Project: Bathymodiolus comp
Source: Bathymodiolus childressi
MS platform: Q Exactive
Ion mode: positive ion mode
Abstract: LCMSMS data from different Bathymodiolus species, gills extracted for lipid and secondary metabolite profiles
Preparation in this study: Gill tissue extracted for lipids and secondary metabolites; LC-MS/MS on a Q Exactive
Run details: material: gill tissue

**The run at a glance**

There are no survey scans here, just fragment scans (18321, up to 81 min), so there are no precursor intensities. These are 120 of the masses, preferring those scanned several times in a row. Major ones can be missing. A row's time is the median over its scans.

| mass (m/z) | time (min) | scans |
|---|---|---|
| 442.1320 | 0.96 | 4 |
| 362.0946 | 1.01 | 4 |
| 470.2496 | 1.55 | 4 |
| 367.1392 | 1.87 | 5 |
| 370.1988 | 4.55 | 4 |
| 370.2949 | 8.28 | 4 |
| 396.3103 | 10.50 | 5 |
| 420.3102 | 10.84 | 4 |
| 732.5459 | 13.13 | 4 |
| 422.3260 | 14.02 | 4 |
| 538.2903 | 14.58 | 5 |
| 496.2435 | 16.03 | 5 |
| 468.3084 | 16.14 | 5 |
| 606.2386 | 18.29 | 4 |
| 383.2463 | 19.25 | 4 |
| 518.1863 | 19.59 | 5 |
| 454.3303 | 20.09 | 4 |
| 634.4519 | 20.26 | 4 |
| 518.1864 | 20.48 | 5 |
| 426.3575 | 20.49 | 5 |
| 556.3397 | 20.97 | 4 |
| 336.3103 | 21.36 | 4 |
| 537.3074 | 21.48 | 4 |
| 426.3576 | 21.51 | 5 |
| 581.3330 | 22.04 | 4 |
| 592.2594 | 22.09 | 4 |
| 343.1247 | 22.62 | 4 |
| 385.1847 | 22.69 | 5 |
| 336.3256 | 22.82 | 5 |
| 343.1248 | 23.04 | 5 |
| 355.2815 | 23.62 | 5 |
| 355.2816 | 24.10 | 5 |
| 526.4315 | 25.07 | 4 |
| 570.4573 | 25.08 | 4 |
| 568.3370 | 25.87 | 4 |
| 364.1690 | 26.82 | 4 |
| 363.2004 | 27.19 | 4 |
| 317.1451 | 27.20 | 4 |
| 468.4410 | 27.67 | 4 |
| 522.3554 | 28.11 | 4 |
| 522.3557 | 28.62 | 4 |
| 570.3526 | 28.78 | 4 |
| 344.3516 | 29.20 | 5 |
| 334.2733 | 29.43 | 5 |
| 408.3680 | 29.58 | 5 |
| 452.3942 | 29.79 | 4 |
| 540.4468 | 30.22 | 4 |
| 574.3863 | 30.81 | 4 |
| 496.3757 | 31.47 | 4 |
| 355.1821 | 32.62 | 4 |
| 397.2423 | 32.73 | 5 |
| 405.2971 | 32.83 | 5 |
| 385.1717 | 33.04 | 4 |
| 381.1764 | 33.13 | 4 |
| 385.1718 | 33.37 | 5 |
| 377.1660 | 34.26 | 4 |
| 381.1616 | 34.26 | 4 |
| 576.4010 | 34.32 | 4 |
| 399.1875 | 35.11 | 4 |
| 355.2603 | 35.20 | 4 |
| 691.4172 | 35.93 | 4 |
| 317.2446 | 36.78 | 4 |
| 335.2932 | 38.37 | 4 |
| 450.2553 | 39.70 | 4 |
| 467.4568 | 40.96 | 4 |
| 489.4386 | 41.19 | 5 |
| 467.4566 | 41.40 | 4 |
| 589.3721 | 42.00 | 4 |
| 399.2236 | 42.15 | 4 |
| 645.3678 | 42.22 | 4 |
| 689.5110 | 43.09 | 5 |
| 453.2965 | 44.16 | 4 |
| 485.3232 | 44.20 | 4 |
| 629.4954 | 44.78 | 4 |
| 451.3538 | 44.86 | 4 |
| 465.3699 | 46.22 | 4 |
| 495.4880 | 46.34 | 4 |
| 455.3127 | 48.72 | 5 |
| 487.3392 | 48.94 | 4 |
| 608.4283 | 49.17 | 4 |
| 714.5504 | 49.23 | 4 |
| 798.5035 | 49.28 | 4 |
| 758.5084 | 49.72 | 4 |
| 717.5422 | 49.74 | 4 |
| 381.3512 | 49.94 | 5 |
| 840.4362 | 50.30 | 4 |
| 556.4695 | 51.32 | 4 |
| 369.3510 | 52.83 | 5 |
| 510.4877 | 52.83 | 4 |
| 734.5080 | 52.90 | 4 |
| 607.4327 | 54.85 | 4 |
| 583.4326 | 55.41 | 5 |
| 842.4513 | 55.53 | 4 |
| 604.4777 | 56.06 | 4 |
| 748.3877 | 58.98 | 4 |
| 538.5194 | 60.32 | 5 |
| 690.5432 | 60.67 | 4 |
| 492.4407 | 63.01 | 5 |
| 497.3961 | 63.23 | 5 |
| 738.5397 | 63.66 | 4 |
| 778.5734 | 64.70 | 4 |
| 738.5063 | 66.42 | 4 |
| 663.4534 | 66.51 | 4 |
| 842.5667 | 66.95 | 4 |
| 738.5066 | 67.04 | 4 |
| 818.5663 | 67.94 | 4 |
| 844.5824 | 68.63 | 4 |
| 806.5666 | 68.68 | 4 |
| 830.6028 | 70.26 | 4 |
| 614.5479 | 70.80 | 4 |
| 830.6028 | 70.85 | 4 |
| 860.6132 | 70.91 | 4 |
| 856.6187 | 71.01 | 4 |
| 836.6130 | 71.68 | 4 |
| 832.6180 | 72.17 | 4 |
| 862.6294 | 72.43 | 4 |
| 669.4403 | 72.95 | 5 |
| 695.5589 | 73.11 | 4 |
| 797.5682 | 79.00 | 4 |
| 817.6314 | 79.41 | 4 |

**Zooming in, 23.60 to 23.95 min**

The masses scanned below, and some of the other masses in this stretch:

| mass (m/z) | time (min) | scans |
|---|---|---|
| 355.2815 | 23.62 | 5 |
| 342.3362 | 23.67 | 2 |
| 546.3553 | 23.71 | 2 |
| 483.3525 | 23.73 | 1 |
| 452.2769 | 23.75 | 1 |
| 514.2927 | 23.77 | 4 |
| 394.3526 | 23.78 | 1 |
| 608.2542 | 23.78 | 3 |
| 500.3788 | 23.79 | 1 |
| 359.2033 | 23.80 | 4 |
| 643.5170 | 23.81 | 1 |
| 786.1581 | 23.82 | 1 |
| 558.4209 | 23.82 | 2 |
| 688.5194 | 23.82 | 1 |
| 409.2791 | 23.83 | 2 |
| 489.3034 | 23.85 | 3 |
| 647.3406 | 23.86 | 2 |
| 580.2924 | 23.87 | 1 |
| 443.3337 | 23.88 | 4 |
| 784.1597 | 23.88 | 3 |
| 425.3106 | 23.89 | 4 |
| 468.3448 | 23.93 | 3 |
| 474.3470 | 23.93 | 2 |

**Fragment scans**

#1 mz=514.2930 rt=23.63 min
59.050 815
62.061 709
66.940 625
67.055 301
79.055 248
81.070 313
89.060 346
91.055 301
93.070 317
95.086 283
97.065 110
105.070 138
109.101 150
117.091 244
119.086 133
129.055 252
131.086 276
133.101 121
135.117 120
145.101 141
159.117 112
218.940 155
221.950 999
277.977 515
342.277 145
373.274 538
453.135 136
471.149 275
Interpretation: [M+H]+ of LPE 21:5, C26H44NO7P (rule-based lipid annotation). The chain is known only by its carbons and double bonds.
Peaks:
- m/z 373.274 C24H37O3+
- m/z 159.117 C12H15+
- m/z 145.101 C11H13+
- m/z 135.117 C10H15+
- m/z 133.101 C10H13+
- m/z 131.086 C10H11+
- m/z 129.055 C6H9O3+
- m/z 119.086 C9H11+
- m/z 117.091 C6H13O2+
- m/z 109.101 C8H13+
- m/z 105.070 C8H9+
- m/z 97.065 C6H9O+
- m/z 95.086 C7H11+
- m/z 93.070 C7H9+
- m/z 91.055 C7H7+
- m/z 81.070 C6H9+
- m/z 79.055 C6H7+
- m/z 67.055 C5H7+
- m/z 62.061 C2H8NO+
- m/z 59.050 C3H7O+

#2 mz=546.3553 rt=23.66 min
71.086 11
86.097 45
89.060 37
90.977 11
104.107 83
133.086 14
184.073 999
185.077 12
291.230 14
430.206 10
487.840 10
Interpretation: [M+H]+ of LPC 20:3, C28H52NO7P (rule-based lipid annotation). The chain is known only by its carbons and double bonds.
Peaks:
- m/z 184.073 C5H15NO4P+
- m/z 104.107 C5H14NO+
- m/z 86.097 C5H12N+

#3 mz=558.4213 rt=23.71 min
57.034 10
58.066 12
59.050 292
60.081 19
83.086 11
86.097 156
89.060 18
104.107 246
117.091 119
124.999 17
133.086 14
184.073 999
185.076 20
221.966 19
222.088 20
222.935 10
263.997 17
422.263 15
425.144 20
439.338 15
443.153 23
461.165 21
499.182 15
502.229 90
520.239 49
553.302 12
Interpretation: Low-mass fragments fit 117.091 C6H13O2+, 104.107 C5H14NO+, 86.097 C5H12N+, 59.050 C3H7O+. Often a marker: 104.107 (choline); isomers are possible. No confident formula. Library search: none.

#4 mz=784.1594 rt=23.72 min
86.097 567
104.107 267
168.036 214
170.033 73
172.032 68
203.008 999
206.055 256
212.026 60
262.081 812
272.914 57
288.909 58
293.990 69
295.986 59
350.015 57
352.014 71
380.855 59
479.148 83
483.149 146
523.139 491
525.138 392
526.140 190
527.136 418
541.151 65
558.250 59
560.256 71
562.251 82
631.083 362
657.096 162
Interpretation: Low-mass fragments fit 104.107 C5H14NO+, 86.097 C5H12N+. Often a marker: 104.107 (choline), 86.097 (leucine or isoleucine immonium); isomers are possible. No confident formula. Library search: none.

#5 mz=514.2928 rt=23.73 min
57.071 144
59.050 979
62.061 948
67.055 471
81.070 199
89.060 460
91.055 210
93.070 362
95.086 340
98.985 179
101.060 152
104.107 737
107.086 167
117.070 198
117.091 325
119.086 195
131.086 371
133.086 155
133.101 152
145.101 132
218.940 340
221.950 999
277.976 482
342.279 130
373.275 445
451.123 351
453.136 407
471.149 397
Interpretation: lysophosphatidylethanolamine; LPE 21:5; C26H44NO7P; [M+H]+. The chain is known only by its carbons and double bonds.
Peaks:
- m/z 373.275 C24H37O3+
- m/z 342.279 C23H36NO+
- m/z 145.101 C11H13+
- m/z 133.101 C10H13+
- m/z 131.086 C10H11+
- m/z 119.086 C9H11+
- m/z 117.091 C6H13O2+
- m/z 117.070 C9H9+
- m/z 107.086 C8H11+
- m/z 101.060 C5H9O2+
- m/z 98.985 H4O4P+
- m/z 95.086 C7H11+
- m/z 93.070 C7H9+
- m/z 91.055 C7H7+
- m/z 81.070 C6H9+
- m/z 67.055 C5H7+
- m/z 62.061 C2H8NO+
- m/z 59.050 C3H7O+
- m/z 57.071 C4H9+

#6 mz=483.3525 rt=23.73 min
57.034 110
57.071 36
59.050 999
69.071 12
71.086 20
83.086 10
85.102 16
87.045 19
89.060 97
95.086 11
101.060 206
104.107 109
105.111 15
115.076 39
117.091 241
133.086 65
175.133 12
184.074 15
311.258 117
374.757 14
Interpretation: [M+H]+ of C24H50O9; probably PPG (8), CC(O)COC(C)COC(C)COC(C)COC(C)COC(C)COC(C)COC(C)CO or a near isomer. Estimated probability 0.81. Class: Organooxygen compounds.
Peaks:
- m/z 133.086 C6H13O3+
- m/z 117.091 C6H13O2+
- m/z 101.060 C5H9O2+
- m/z 89.060 C4H9O2+
- m/z 59.050 C3H7O+
- m/z 57.034 C3H5O+
Candidates for C24H50O9 [M+H]+, with the chance of each:
- 21% PPG (8), CC(O)COC(C)COC(C)COC(C)COC(C)COC(C)COC(C)COC(C)CO
- 13% CC(O)COC(C)COC(C)COC(C)COCC(C)OCC(C)OCC(C)OCC(C)O
- 66% not listed

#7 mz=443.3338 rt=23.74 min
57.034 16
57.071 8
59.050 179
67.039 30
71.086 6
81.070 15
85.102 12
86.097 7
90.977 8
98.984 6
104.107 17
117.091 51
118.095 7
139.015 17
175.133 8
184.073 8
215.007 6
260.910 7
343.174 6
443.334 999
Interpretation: Tentative composition C23H48NaO6+. Estimated probability 0.51.
Peaks:
- m/z 443.334 precursor
- m/z 175.133 C9H19O3+
- m/z 117.091 C6H13O2+
- m/z 85.102 C6H13+
- m/z 81.070 C6H9+
- m/z 59.050 C3H7O+
- m/z 57.071 C4H9+
- m/z 57.034 C3H5O+
Candidates for C23H48O6 [M+Na]+, with the chance of each:
- 13% CCCCCCCCOC(C)COC(C)COC(C)COC(C)COC(C)CO
- 6% CCCCCCCCOCC(C)OCC(C)OCC(C)OCC(C)OCC(C)O (in silico)
- 81% not listed

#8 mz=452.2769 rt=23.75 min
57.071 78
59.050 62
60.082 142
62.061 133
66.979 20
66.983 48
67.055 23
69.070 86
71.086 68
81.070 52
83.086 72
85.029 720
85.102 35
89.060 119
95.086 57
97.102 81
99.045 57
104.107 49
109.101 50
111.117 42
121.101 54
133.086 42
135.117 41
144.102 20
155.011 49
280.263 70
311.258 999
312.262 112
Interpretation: lysophosphatidylethanolamine; LPE 16:1; C21H42NO7P; [M+H]+. Double-bond position and branching are not determined.
Peaks:
- m/z 311.258 C19H35O3+
- m/z 155.011 C3H8O5P+
- m/z 135.117 C10H15+
- m/z 133.086 C6H13O3+
- m/z 121.101 C9H13+
- m/z 111.117 C8H15+
- m/z 109.101 C8H13+
- m/z 99.045 C5H7O2+
- m/z 97.102 C7H13+
- m/z 95.086 C7H11+
- m/z 89.060 C4H9O2+
- m/z 85.029 C4H5O2+
- m/z 83.086 C6H11+
- m/z 81.070 C6H9+
- m/z 71.086 C5H11+
- m/z 69.070 C5H9+
- m/z 62.061 C2H8NO+
- m/z 59.050 C3H7O+
- m/z 57.071 C4H9+

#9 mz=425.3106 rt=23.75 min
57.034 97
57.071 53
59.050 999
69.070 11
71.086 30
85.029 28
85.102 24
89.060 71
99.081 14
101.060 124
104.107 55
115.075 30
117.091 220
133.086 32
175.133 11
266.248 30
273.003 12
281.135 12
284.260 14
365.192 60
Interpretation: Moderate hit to PPG (7), CC(O)COC(C)COC(C)COC(C)COC(C)COC(C)COC(C)CO; C21H44O8 as [M+H]+. The formula is firmer than the structure. Belongs to Organooxygen compounds.
Peaks:
- m/z 175.133 C9H19O3+
- m/z 117.091 C6H13O2+
- m/z 115.075 C6H11O2+
- m/z 99.081 C6H11O+
- m/z 89.060 C4H9O2+
- m/z 59.050 C3H7O+
- m/z 57.034 C3H5O+

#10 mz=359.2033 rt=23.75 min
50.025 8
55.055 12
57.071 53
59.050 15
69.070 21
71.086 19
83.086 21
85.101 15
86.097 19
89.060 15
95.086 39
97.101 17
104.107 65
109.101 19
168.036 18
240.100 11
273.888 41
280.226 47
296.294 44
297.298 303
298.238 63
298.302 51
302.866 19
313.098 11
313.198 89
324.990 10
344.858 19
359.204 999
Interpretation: Tentative composition C16H32NaO7+. This spectrum alone may not be enough to confirm it.

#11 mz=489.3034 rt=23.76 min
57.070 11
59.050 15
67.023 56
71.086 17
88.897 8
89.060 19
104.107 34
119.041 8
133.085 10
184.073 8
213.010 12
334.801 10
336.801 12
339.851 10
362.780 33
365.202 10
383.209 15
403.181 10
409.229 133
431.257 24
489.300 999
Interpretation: Low-mass fragments fit 104.107 C5H14NO+, 89.060 C4H9O2+, 71.086 C5H11+, 59.050 C3H7O+, 57.070 C4H9+. Often a marker: 104.107 (choline); isomers are possible. No confident formula. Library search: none.

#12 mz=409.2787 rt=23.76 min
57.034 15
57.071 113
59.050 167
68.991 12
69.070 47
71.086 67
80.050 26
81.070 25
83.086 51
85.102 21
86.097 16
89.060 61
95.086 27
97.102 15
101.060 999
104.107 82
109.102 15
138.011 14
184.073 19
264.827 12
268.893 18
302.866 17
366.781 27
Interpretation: Ion C20H41O8+, likely [M+H]+ of C20H40O8; structure open. Estimated probability 0.93. Class: Carboxylic acids and derivatives.
Peaks:
- m/z 101.060 C5H9O2+
- m/z 89.060 C4H9O2+
- m/z 83.086 C6H11+
- m/z 71.086 C5H11+
- m/z 69.070 C5H9+
- m/z 59.050 C3H7O+
- m/z 57.071 C4H9+

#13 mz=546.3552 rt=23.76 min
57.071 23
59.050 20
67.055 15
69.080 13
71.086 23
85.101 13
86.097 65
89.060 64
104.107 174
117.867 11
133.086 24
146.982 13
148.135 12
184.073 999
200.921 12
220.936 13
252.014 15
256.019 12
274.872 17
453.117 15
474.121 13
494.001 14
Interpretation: [M+H]+ of LPC 20:3, C28H52NO7P (rule-based lipid annotation). The chain is known only by its carbons and double bonds.
Peaks:
- m/z 184.073 C5H15NO4P+
- m/z 104.107 C5H14NO+
- m/z 86.097 C5H12N+

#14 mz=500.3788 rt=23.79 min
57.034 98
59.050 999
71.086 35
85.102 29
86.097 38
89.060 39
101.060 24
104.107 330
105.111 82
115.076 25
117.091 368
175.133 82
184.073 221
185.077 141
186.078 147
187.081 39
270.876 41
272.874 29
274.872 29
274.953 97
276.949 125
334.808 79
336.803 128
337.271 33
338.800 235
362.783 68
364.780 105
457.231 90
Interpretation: The ion is C24H54NO9+. Estimated probability 0.98. Class: Organooxygen compounds.
Peaks:
- m/z 175.133 C9H19O3+
- m/z 117.091 C6H13O2+
- m/z 59.050 C3H7O+
- m/z 57.034 C3H5O+

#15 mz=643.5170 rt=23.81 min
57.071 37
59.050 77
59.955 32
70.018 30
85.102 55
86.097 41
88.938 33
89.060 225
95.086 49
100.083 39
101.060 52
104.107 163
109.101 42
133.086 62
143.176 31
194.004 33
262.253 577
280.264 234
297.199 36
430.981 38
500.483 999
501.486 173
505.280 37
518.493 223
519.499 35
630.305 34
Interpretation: Tentatively CCCCCCCCCC=CCCC=CC(O)C(COP(=O)(O)CCN)NC(=O)CCCCCCCCCCCCCCC or a related isomer (C36H71N2O5P, [M+H]+). Estimated probability 0.51. Class: Sphingolipids.
Peaks:
- m/z 518.493 C34H64NO2+
- m/z 500.483 C34H62NO+
- m/z 280.264 C18H34NO+
- m/z 262.253 C18H32N+
- m/z 109.101 C8H13+
- m/z 104.107 C5H14NO+
- m/z 101.060 C5H9O2+
- m/z 95.086 C7H11+
- m/z 86.097 C5H12N+
- m/z 85.102 C6H13+
- m/z 59.050 C3H7O+
Candidates for C36H71N2O5P [M+H]+, with the chance of each:
- 36% CCCCCCCCCC=CCCC=CC(O)C(COP(=O)(O)CCN)NC(=O)CCCCCCCCCCCCCCC
- 64% not listed

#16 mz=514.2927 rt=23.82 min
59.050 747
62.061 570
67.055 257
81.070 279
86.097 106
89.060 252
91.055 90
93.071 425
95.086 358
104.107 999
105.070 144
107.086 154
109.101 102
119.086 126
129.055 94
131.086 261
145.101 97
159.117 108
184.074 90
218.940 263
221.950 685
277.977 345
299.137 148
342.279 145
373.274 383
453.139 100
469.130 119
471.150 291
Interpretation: Tentative composition C26H45NO7P+. Estimated probability 0.55.
Peaks:
- m/z 373.274 C24H37O3+
- m/z 342.279 C23H36NO+
- m/z 184.074 C5H15NO4P+
- m/z 159.117 C12H15+
- m/z 145.101 C11H13+
- m/z 131.086 C10H11+
- m/z 129.055 C6H9O3+
- m/z 119.086 C9H11+
- m/z 109.101 C8H13+
- m/z 107.086 C8H11+
- m/z 105.070 C8H9+
- m/z 104.107 C5H14NO+
- m/z 95.086 C7H11+
- m/z 93.071 C7H9+
- m/z 91.055 C7H7+
- m/z 86.097 C5H12N+
- m/z 81.070 C6H9+
- m/z 67.055 C5H7+
- m/z 62.061 C2H8NO+
- m/z 59.050 C3H7O+

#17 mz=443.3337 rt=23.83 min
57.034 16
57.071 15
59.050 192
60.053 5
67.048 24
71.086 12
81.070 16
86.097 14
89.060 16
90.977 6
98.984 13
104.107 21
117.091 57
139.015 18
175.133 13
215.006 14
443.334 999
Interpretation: Tentative composition C23H48NaO6+. Estimated probability 0.52.
Peaks:
- m/z 443.334 precursor
- m/z 175.133 C9H19O3+
- m/z 117.091 C6H13O2+
- m/z 81.070 C6H9+
- m/z 71.086 C5H11+
- m/z 59.050 C3H7O+
- m/z 57.071 C4H9+
- m/z 57.034 C3H5O+
Candidates for C23H48O6 [M+Na]+, with the chance of each:
- 9% CCCCCCCCOC(C)COC(C)COC(C)COC(C)COC(C)CO
- 7% CCCCCCCCOCC(C)OCC(C)OCC(C)OCC(C)OCC(C)O (in silico)
- 4% CCCCOCC(C)OCC(C)OCC(C)OCC(C)OCC(C)OCCCC
- 80% not listed

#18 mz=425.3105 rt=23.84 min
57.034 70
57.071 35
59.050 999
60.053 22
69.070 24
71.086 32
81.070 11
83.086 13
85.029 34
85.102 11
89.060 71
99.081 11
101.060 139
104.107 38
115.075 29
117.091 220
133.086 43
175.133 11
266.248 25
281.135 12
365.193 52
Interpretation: Likely PPG (7), CC(O)COC(C)COC(C)COC(C)COC(C)COC(C)COC(C)CO (C21H44O8, [M+H]+). Estimated probability 0.71. Class: Organooxygen compounds.
Peaks:
- m/z 133.086 C6H13O3+
- m/z 117.091 C6H13O2+
- m/z 101.060 C5H9O2+
- m/z 89.060 C4H9O2+ (piece *COC(C)CO)
- m/z 59.050 C3H7O+
- m/z 57.034 C3H5O+
Candidates for C21H44O8 [M+H]+, with the chance of each:
- 71% PPG (7), CC(O)COC(C)COC(C)COC(C)COC(C)COC(C)COC(C)CO
- 29% not listed

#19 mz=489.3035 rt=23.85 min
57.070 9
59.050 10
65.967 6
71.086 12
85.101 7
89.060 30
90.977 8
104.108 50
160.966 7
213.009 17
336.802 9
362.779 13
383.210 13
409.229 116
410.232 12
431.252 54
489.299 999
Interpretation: Low-mass fragments fit 104.108 C5H14NO+, 89.060 C4H9O2+, 85.101 C6H13+, 71.086 C5H11+, 59.050 C3H7O+, 57.070 C4H9+. Often a marker: 104.108 (choline), 89.060 (polyethylene glycol unit); isomers are possible. No confident formula. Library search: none.

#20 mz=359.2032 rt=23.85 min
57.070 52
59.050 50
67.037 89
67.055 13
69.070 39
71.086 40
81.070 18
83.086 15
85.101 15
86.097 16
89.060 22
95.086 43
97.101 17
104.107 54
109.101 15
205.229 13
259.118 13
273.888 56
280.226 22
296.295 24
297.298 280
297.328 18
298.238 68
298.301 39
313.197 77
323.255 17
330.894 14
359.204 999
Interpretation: Low-mass fragments fit 109.101 C8H13+, 104.107 C5H14NO+, 97.101 C7H13+, 95.086 C7H11+, 89.060 C4H9O2+, 86.097 C5H12N+, 85.101 C6H13+, 83.086 C6H11+, 81.070 C6H9+, 71.086 C5H11+, 69.070 C5H9+, 59.050 C3H7O+, 57.070 C4H9+. Often a marker: 104.107 (choline); isomers are possible. No confident formula. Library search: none.

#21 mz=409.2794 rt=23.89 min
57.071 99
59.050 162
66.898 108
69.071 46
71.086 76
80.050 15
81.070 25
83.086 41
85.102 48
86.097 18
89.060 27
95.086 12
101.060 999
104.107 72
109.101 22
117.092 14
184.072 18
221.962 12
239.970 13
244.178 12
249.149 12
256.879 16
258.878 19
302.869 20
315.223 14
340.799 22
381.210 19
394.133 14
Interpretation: Ion C20H41O8+, likely [M+H]+ of C20H40O8; structure open. Estimated probability 0.92. Class: Carboxylic acids and derivatives.
Peaks:
- m/z 101.060 C5H9O2+
- m/z 85.102 C6H13+
- m/z 83.086 C6H11+
- m/z 71.086 C5H11+
- m/z 69.071 C5H9+
- m/z 59.050 C3H7O+
- m/z 57.071 C4H9+

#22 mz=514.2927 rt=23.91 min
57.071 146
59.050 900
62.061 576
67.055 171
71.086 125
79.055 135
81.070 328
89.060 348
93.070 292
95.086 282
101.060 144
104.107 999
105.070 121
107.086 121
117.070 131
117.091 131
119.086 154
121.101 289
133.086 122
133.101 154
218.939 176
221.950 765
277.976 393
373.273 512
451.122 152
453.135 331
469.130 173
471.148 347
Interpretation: Tentative composition C26H45NO7P+. Estimated probability 0.55.
Peaks:
- m/z 133.101 C10H13+
- m/z 121.101 C9H13+
- m/z 119.086 C9H11+
- m/z 117.091 C6H13O2+
- m/z 117.070 C9H9+
- m/z 107.086 C8H11+
- m/z 105.070 C8H9+
- m/z 104.107 C5H14NO+
- m/z 101.060 C5H9O2+
- m/z 95.086 C7H11+
- m/z 93.070 C7H9+
- m/z 81.070 C6H9+
- m/z 79.055 C6H7+
- m/z 71.086 C5H11+
- m/z 67.055 C5H7+
- m/z 62.061 C2H8NO+
- m/z 59.050 C3H7O+
- m/z 57.071 C4H9+

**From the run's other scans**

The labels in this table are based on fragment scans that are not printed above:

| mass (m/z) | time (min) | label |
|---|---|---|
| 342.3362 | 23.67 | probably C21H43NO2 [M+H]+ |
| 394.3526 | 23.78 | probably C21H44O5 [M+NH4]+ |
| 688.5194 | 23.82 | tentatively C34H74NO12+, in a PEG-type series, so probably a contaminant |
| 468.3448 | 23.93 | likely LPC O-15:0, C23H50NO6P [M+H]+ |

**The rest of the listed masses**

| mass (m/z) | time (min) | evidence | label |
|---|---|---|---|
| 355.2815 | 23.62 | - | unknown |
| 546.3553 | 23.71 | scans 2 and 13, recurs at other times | LPC 20:3, C28H52NO7P [M+H]+ (perhaps background, or a peak's tail) |
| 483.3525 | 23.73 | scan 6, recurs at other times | likely PPG (8) or an isomer, C24H50O9 [M+H]+, usually a lab contaminant (perhaps background, or a peak's tail) |
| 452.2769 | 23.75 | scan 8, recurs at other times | LPE 16:1, C21H42NO7P [M+H]+ (perhaps background, or a peak's tail) |
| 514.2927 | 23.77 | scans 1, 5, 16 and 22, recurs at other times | LPE 21:5, C26H44NO7P [M+H]+ (perhaps background, or a peak's tail) |
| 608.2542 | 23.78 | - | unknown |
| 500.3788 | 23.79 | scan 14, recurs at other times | C24H54NO9+ (perhaps background, or a peak's tail) |
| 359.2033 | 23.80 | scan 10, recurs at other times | tentatively C16H32NaO7+ (perhaps background, or a peak's tail) |
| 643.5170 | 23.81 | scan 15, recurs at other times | tentatively CCCCCCCCCC=CCCC=CC(O)C(COP(=O)(O)CCN)NC(=O)CCCCCCCCCCCCCCC or an isomer, C36H71N2O5P [M+H]+ (perhaps background, or a peak's tail) |
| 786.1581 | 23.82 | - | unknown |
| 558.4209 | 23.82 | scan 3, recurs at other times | unknown (perhaps background, or a peak's tail) |
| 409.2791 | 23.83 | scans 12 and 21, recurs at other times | probably C20H40O8 [M+H]+ (perhaps background, or a peak's tail) |
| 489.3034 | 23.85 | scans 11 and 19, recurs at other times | unknown (perhaps background, or a peak's tail) |
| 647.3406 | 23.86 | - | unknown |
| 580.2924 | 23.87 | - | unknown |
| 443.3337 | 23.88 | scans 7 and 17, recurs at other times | tentatively C23H48NaO6+ (perhaps background, or a peak's tail) |
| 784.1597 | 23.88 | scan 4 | unknown |
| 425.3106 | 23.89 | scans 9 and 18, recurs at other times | likely PPG (7), C21H44O8 [M+H]+, usually a lab contaminant (perhaps background, or a peak's tail) |
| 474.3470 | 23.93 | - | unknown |